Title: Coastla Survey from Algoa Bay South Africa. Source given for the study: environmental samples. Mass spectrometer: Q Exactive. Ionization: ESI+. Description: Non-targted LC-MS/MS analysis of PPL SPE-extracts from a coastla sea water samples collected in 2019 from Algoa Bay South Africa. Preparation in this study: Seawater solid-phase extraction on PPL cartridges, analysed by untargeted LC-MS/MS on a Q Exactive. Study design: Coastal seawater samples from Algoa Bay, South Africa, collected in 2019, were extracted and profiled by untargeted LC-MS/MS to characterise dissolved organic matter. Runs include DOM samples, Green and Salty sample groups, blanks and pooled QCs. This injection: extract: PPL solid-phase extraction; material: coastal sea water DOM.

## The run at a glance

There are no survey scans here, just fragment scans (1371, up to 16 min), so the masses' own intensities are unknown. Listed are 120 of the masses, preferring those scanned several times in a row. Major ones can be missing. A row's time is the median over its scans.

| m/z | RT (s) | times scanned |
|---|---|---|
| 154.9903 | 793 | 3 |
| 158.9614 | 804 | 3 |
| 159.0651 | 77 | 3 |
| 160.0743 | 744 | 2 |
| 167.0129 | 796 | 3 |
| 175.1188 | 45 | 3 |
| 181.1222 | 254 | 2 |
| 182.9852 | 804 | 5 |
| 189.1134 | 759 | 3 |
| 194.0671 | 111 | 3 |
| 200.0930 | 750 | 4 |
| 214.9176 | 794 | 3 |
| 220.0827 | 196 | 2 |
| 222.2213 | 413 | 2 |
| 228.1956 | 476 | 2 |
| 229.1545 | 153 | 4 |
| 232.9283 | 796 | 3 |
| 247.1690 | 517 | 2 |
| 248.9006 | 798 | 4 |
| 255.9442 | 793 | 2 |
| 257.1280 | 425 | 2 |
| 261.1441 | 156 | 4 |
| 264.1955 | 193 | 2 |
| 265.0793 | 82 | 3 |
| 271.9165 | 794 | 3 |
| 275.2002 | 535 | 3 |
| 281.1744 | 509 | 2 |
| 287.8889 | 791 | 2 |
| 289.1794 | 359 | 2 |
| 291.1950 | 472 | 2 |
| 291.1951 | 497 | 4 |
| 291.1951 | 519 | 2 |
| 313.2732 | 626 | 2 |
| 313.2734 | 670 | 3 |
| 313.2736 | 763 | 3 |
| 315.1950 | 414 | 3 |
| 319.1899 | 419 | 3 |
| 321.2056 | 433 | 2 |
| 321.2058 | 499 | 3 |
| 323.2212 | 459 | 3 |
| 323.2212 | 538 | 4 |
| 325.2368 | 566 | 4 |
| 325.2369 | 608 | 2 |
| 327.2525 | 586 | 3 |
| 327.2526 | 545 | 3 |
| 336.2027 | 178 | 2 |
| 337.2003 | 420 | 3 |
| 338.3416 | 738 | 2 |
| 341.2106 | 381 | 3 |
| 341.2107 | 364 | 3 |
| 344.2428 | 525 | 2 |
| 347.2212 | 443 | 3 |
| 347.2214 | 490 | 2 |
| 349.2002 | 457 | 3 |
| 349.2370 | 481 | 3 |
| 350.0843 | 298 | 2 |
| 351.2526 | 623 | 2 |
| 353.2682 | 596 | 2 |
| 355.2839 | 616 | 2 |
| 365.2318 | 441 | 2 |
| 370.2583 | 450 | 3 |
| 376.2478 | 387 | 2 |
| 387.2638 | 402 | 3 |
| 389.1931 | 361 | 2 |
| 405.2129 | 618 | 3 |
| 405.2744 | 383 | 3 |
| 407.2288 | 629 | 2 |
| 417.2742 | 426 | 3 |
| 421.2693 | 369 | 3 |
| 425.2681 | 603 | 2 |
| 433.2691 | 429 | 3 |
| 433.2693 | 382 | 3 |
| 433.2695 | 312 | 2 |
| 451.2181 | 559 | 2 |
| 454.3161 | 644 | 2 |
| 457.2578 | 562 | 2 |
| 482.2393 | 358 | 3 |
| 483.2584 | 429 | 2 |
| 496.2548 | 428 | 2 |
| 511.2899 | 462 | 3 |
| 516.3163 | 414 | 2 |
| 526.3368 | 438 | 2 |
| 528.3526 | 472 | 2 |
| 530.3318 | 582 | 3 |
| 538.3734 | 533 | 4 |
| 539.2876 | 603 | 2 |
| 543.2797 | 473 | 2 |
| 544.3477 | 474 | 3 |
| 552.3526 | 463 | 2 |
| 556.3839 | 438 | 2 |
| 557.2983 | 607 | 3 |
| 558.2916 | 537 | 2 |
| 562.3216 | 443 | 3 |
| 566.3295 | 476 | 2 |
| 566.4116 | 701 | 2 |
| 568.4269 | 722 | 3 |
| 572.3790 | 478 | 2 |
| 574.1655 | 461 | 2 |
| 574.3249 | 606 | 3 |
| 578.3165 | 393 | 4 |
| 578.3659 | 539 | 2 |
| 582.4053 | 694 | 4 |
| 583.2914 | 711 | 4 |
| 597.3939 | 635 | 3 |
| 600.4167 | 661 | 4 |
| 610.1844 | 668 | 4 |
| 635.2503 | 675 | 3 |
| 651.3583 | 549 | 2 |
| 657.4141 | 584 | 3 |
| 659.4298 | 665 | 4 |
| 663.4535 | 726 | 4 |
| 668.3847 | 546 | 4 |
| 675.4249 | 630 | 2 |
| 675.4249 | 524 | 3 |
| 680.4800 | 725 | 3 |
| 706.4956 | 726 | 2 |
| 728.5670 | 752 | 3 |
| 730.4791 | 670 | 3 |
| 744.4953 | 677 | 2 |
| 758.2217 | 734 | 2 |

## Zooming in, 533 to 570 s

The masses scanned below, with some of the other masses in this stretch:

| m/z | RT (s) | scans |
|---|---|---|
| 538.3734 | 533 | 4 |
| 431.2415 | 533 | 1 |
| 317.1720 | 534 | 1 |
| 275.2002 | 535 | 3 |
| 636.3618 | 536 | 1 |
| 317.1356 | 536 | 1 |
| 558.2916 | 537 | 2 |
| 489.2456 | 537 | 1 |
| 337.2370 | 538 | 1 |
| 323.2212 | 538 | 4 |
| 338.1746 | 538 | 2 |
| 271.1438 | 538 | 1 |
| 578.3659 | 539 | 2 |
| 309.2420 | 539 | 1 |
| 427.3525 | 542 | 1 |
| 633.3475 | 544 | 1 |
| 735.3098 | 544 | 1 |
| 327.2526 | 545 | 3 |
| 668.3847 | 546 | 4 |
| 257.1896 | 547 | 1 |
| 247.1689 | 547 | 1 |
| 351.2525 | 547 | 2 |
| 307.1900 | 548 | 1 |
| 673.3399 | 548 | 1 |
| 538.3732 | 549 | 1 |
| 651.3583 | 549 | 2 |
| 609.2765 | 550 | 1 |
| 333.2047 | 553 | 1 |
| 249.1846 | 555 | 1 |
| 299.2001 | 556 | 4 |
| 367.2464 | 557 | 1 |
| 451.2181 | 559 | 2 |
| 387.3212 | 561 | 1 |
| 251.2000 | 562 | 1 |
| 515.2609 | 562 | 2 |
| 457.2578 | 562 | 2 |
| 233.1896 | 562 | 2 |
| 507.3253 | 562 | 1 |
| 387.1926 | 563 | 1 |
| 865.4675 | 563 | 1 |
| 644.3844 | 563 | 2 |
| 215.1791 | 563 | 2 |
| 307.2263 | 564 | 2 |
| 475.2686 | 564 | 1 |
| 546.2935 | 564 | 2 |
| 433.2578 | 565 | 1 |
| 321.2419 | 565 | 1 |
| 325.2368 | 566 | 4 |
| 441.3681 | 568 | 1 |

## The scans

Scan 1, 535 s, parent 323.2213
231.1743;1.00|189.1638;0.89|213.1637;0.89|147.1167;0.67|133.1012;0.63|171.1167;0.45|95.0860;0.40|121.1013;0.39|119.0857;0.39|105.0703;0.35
Assigned ions: 231.1743 C16H23O+, 189.1638 C14H21+. Composition C19H31O4+; not identified further.

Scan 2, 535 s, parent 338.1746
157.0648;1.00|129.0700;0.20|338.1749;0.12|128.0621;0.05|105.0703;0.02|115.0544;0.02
Assigned ions: 157.0648 C11H9O+, 129.0700 C10H9+. Composition C21H24NO3+; not identified further.

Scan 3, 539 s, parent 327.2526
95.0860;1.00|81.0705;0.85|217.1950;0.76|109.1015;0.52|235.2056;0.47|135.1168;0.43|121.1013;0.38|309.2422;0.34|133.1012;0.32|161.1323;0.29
Losses from the precursor: H2O to 309.2422. Tentatively the lipid MG 16:2 (C19H34O4, [M+H]+).

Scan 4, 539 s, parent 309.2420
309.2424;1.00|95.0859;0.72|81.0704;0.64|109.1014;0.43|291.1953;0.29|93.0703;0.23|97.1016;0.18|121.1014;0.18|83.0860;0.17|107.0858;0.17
Assigned ions: 109.1014 C8H13+, 97.1016 C7H13+, 95.0859 C7H11+, 93.0703 C7H9+, 83.0860 C6H11+, 81.0704 C6H9+. Tentatively the lipid MG 16:2 (C19H34O4, [M+H-H2O]+).

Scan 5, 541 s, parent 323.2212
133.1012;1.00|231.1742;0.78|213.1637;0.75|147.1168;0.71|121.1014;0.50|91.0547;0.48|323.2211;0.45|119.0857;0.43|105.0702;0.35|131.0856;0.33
Assigned product ions: 231.1742 C16H23O+, 213.1637 C16H21+. Composition C19H31O4+; not identified further.

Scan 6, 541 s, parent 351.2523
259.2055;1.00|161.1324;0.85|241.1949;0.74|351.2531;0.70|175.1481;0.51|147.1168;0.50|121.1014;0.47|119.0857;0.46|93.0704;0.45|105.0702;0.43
Assigned ions: 259.2055 C18H27O+, 241.1949 C18H25+, 175.1481 C13H19+, 161.1324 C12H17+, 147.1168 C11H15+, 119.0857 C9H11+. Composition C21H35O4+; not identified further.

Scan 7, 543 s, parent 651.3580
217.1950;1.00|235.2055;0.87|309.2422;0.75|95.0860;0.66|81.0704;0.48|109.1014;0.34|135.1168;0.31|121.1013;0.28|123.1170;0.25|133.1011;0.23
Fragments: 309.2422 C19H33O3+, 235.2055 C16H27O+, 217.1950 C16H25+, 95.0860 C7H11+. Best ion formula, uncertain: C31H55O14+.

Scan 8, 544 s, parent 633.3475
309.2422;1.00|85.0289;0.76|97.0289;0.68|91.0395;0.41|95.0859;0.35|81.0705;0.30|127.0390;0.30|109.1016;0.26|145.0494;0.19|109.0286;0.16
Losses from the precursor: C12H20O10 to 309.2422. Best ion formula, uncertain: C31H53O13+.

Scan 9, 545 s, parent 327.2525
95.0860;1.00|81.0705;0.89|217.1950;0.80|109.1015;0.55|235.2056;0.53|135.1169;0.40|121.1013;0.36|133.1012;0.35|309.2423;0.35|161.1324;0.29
Composition C19H35O4+; not identified further.

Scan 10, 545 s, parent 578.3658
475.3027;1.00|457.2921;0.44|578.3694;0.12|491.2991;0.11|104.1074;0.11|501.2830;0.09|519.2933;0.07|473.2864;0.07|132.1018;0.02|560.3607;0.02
By mass alone: 104.1074 C5H14NO+. Ranked ion formulas (unconfirmed): C30H53NNaO8+, score 0.50. If right, neutral C30H53NO8, [M+Na]+. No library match.

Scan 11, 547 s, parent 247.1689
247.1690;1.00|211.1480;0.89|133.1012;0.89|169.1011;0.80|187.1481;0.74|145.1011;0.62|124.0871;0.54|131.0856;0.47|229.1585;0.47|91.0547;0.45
Composition C16H23O2+; not identified further.

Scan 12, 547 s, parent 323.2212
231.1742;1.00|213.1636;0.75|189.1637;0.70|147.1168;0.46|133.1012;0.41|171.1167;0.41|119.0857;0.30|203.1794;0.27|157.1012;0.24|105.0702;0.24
Assigned ions: 231.1742 C16H23O+, 213.1636 C16H21+. Composition C19H31O4+; not identified further.

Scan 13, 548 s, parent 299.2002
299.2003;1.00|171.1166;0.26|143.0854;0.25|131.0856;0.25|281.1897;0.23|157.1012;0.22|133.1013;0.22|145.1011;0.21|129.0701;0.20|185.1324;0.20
Fragments: 171.1166 C13H15+, 143.0854 C11H11+. Composition C20H27O2+; not identified further.

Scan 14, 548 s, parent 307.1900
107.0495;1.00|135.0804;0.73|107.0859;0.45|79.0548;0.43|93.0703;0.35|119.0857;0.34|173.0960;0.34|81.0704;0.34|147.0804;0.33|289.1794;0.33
Losses from the precursor: H2O to 289.1794. Tentatively the lipid FA 18:5;O2 (C18H26O4, [M+H]+).

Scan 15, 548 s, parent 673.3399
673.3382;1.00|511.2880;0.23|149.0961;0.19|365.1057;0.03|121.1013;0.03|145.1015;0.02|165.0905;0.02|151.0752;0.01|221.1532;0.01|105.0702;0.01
Losses from the precursor: C6H10O5 to 511.2880. By mass alone: 149.0961 C10H13O+, 145.1015 C11H13+, 105.0702 C8H9+. No formula scored well. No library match.

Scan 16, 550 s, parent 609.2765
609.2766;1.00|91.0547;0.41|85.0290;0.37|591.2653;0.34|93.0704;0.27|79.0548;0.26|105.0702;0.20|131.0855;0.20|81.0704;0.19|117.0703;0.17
By mass alone: 105.0702 C8H9+, 93.0704 C7H9+, 91.0547 C7H7+, 85.0290 C4H5O2+, 79.0548 C6H7+. Ranked ion formulas (unconfirmed): C27H45O15+, score 0.63; C38H42O5P+, score 0.08; C28H41N4O11+, score 0.08. If right, neutral C27H44O15, [M+H]+. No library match.

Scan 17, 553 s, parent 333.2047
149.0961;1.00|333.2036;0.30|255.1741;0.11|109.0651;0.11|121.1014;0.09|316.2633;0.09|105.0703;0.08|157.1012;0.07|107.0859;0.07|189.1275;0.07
Composition C20H29O4+; not identified further.

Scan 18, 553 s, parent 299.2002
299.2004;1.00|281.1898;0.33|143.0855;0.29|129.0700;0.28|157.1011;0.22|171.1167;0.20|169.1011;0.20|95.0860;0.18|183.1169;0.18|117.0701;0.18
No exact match. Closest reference: FA 20:5;O ([M+H-H2O]+ 301.2162), shifted by -2.0157 (-H2). (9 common, 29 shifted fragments) Ion formula C20H27O2+. The link is tentative.

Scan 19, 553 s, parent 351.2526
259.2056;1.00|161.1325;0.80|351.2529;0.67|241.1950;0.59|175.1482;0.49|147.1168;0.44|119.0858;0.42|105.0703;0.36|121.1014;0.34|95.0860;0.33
Composition C21H35O4+; not identified further.

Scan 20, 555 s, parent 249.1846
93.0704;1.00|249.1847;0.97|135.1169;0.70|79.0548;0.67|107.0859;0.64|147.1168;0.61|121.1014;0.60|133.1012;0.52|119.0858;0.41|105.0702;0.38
Assigned ions: 135.1169 C10H15+, 93.0704 C7H9+. Composition C16H25O2+; not identified further.

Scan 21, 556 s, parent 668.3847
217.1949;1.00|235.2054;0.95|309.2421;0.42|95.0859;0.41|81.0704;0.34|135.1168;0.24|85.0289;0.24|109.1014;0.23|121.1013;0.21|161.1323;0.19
Assigned product ions: 235.2054 C16H27O+, 217.1949 C16H25+. Best ion formula, uncertain: C31H58NO14+.

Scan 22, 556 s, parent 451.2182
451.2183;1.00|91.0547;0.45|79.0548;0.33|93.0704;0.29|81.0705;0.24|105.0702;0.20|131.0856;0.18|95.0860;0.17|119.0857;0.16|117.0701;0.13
By mass alone: 105.0702 C8H9+, 93.0704 C7H9+, 91.0547 C7H7+, 81.0705 C6H9+, 79.0548 C6H7+. Ranked ion formulas (unconfirmed): C20H35O11+, score 0.56; C21H31N4O7+, score 0.43. If right, neutral C20H34O11, [M+H]+. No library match.

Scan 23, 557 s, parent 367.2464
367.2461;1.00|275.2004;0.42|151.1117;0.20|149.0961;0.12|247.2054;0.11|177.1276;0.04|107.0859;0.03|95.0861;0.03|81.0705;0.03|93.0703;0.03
Peaks explained: 275.2004 C18H27O2+, 177.1276 C12H17O+, 151.1117 C10H15O+, 149.0961 C10H13O+. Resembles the [M+H-H2O]+ spectrum of FA 18:2;O3 (m/z 311.2217); the precursor differs by +C3H4O. (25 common, 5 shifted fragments) Ion formula C21H35O5+. The link is tentative.

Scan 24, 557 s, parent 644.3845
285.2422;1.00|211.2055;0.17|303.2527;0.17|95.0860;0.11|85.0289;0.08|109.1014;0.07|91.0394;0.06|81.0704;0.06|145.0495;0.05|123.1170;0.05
Assigned ions: 303.2527 C17H35O4+, 285.2422 C17H33O3+, 211.2055 C14H27O+, 95.0860 C7H11+. Best ion formula, uncertain: C29H58NO14+.

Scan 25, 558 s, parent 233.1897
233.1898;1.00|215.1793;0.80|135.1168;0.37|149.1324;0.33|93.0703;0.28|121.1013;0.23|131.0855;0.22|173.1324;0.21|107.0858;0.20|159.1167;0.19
Assigned product ions: 215.1793 C16H23+, 149.1324 C11H17+, 135.1168 C10H15+. Composition C16H25O+; not identified further.

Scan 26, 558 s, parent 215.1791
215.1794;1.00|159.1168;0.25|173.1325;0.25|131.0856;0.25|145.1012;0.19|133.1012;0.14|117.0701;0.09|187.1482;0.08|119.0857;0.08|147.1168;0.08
Composition C16H23+; not identified further.

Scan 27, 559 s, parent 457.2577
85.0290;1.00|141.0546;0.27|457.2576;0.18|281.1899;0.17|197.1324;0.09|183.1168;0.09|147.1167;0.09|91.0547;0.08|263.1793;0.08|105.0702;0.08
Best ion formula, uncertain: C27H37O6+.

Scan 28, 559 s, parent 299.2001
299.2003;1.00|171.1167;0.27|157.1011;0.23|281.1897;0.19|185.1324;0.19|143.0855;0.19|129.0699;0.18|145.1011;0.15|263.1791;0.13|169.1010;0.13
Fragments: 281.1897 C20H25O+, 185.1324 C14H17+, 171.1167 C13H15+, 157.1011 C12H13+. Composition C20H27O2+; not identified further.

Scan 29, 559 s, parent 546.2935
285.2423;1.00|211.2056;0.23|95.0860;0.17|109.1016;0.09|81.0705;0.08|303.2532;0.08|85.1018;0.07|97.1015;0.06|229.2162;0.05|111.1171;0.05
Fragment formulas: 285.2423 C17H33O3+, 211.2056 C14H27O+, 95.0860 C7H11+. Tentatively the lipid SQMG 14:0 (C23H44O11S, [M+NH4]+).

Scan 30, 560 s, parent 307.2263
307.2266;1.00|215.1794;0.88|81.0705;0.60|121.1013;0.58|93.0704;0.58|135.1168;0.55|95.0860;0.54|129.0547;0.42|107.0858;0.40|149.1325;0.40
Composition C19H31O3+; not identified further.

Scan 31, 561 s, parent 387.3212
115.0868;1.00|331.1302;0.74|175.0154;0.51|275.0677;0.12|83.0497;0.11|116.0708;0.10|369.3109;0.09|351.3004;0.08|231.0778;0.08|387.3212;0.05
Assigned product ions: 369.3109 C21H41N2O3+, 351.3004 C21H39N2O2+, 116.0708 C5H10NO2+, 115.0868 C5H11N2O+, 83.0497 C5H7O+. [M+H]+ of C21H42N2O4; a weak lead is 3-hydroxyhexadecanoyl ornithine, CCCCCCCCCCCCCC(O)CC(=O)NC(CCCN)C(=O)O or something close to it.

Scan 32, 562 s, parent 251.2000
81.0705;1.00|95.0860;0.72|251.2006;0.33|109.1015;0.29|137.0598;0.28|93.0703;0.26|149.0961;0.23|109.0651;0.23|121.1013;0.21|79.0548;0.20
Composition C16H27O2+; not identified further.

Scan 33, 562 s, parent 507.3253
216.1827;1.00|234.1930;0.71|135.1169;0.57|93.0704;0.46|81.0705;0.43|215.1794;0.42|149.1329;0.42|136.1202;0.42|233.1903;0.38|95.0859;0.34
By mass alone: 149.1329 C11H17+, 135.1169 C10H15+, 95.0859 C7H11+, 93.0704 C7H9+, 81.0705 C6H9+. No formula scored well. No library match.

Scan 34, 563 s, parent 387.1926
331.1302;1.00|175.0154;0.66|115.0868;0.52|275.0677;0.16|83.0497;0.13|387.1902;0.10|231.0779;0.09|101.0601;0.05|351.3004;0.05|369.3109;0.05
Losses from the precursor: C4H8 to 331.1302. Best ion formula, uncertain: C21H27N2O5+. This scan alone may not settle the call.

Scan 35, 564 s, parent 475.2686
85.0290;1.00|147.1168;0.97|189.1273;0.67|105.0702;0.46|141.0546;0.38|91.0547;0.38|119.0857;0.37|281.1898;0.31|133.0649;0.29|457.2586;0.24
Composition C27H39O7+; not identified further.

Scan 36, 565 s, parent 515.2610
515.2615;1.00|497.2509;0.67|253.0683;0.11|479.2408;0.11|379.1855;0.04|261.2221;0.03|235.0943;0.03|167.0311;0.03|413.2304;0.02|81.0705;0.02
Losses from the precursor: H2O to 497.2509, 2 H2O to 479.2408. No formula scored well. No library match.

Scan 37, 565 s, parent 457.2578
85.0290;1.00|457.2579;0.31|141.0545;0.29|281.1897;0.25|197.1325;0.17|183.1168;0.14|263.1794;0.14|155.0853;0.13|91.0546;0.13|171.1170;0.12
Best ion formula, uncertain: C27H37O6+.

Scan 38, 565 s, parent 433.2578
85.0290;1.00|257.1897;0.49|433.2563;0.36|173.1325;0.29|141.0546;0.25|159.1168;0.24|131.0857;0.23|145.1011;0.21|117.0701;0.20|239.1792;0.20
Assigned ions: 257.1897 C18H25O+, 85.0290 C4H5O2+. Composition C25H37O6+; not identified further.

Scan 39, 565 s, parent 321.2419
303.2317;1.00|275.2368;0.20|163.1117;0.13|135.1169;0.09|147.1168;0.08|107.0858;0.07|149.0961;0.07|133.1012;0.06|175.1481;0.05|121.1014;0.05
Likely formula C20H32O3 ([M+H]+, ion C20H33O3+).
Structure candidates for C20H32O3 [M+H]+, most likely first:
12,15-Epoxy-13,14-dimethyloctadeca-12,14,16-trienoic acid, CC=Cc1oc(CCCCCCCCCCC(=O)O)c(C)c1C, p=0.52
6-Oxocativic acid, CC1=CC(=O)C2C(C)(C)CCCC2(C)C1CCC(C)CC(=O)O, p=0.06
other, p=0.42

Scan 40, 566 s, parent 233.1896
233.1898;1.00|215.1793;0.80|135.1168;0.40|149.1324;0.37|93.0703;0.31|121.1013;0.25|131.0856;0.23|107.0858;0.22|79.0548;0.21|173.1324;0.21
Fragments: 215.1793 C16H23+, 149.1324 C11H17+, 135.1168 C10H15+, 131.0856 C10H11+, 107.0858 C8H11+, 93.0703 C7H9+. Composition C16H25O+; not identified further.

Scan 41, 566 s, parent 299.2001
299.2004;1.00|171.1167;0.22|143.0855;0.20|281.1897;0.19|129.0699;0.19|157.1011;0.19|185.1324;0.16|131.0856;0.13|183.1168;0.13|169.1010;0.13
Assigned product ions: 281.1897 C20H25O+, 171.1167 C13H15+, 143.0855 C11H11+, 129.0699 C10H9+. Composition C20H27O2+; not identified further.

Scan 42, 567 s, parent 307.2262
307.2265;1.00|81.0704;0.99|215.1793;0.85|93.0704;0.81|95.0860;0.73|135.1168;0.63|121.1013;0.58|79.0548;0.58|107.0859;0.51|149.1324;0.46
Composition C19H31O3+; not identified further.

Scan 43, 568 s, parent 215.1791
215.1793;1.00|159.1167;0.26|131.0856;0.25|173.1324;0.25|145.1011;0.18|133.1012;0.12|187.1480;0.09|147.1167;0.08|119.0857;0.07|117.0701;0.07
Composition C16H23+; not identified further.

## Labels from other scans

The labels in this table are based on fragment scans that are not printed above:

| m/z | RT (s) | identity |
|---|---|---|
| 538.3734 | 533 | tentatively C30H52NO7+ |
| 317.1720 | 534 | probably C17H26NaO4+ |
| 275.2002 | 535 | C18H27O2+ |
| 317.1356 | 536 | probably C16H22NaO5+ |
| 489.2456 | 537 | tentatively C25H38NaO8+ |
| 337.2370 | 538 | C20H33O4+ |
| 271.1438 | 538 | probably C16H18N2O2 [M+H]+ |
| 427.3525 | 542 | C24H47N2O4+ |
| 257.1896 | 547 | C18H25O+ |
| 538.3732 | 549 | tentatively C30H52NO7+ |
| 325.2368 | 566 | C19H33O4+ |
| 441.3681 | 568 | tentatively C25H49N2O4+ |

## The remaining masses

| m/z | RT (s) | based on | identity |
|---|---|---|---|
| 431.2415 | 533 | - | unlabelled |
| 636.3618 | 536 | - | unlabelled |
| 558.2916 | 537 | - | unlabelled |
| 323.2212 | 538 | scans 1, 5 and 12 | C19H31O4+ |
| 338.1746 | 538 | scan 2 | C21H24NO3+ |
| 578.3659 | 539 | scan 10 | unlabelled |
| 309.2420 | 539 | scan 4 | tentatively MG 16:2, C19H34O4 [M+H-H2O]+ |
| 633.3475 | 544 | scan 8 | tentatively C31H53O13+ |
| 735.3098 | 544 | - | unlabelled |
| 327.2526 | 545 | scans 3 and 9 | tentatively MG 16:2, C19H34O4 [M+H]+ |
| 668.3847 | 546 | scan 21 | tentatively C31H58NO14+ |
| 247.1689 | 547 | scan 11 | C16H23O2+ |
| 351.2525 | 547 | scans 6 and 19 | C21H35O4+ |
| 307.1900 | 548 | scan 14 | tentatively FA 18:5;O2, C18H26O4 [M+H]+ |
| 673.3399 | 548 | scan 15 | unlabelled |
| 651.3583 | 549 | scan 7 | tentatively C31H55O14+ |
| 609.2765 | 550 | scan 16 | unlabelled |
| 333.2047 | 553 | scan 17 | C20H29O4+ |
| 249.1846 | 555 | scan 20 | C16H25O2+ |
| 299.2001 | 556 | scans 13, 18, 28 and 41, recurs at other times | C20H27O2+ (perhaps background, or a peak's tail) |
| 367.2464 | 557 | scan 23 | C21H35O5+ |
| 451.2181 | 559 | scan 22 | unlabelled |
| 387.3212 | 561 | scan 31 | tentatively 3-hydroxyhexadecanoyl ornithine or an isomer, C21H42N2O4 [M+H]+ |
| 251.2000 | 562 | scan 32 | C16H27O2+ |
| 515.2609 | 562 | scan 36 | unlabelled |
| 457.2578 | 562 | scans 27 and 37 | tentatively C27H37O6+ |
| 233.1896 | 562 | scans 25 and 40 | C16H25O+ |
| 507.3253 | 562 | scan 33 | unlabelled |
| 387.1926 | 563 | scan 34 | tentatively C21H27N2O5+ |
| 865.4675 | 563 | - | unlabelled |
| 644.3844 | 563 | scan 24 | tentatively C29H58NO14+ |
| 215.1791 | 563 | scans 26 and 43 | C16H23+ |
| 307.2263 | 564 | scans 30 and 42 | C19H31O3+ |
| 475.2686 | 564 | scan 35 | C27H39O7+ |
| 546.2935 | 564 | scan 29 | tentatively SQMG 14:0, C23H44O11S [M+NH4]+ |
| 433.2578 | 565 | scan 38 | C25H37O6+ |
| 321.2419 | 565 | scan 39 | probably C20H32O3 [M+H]+ |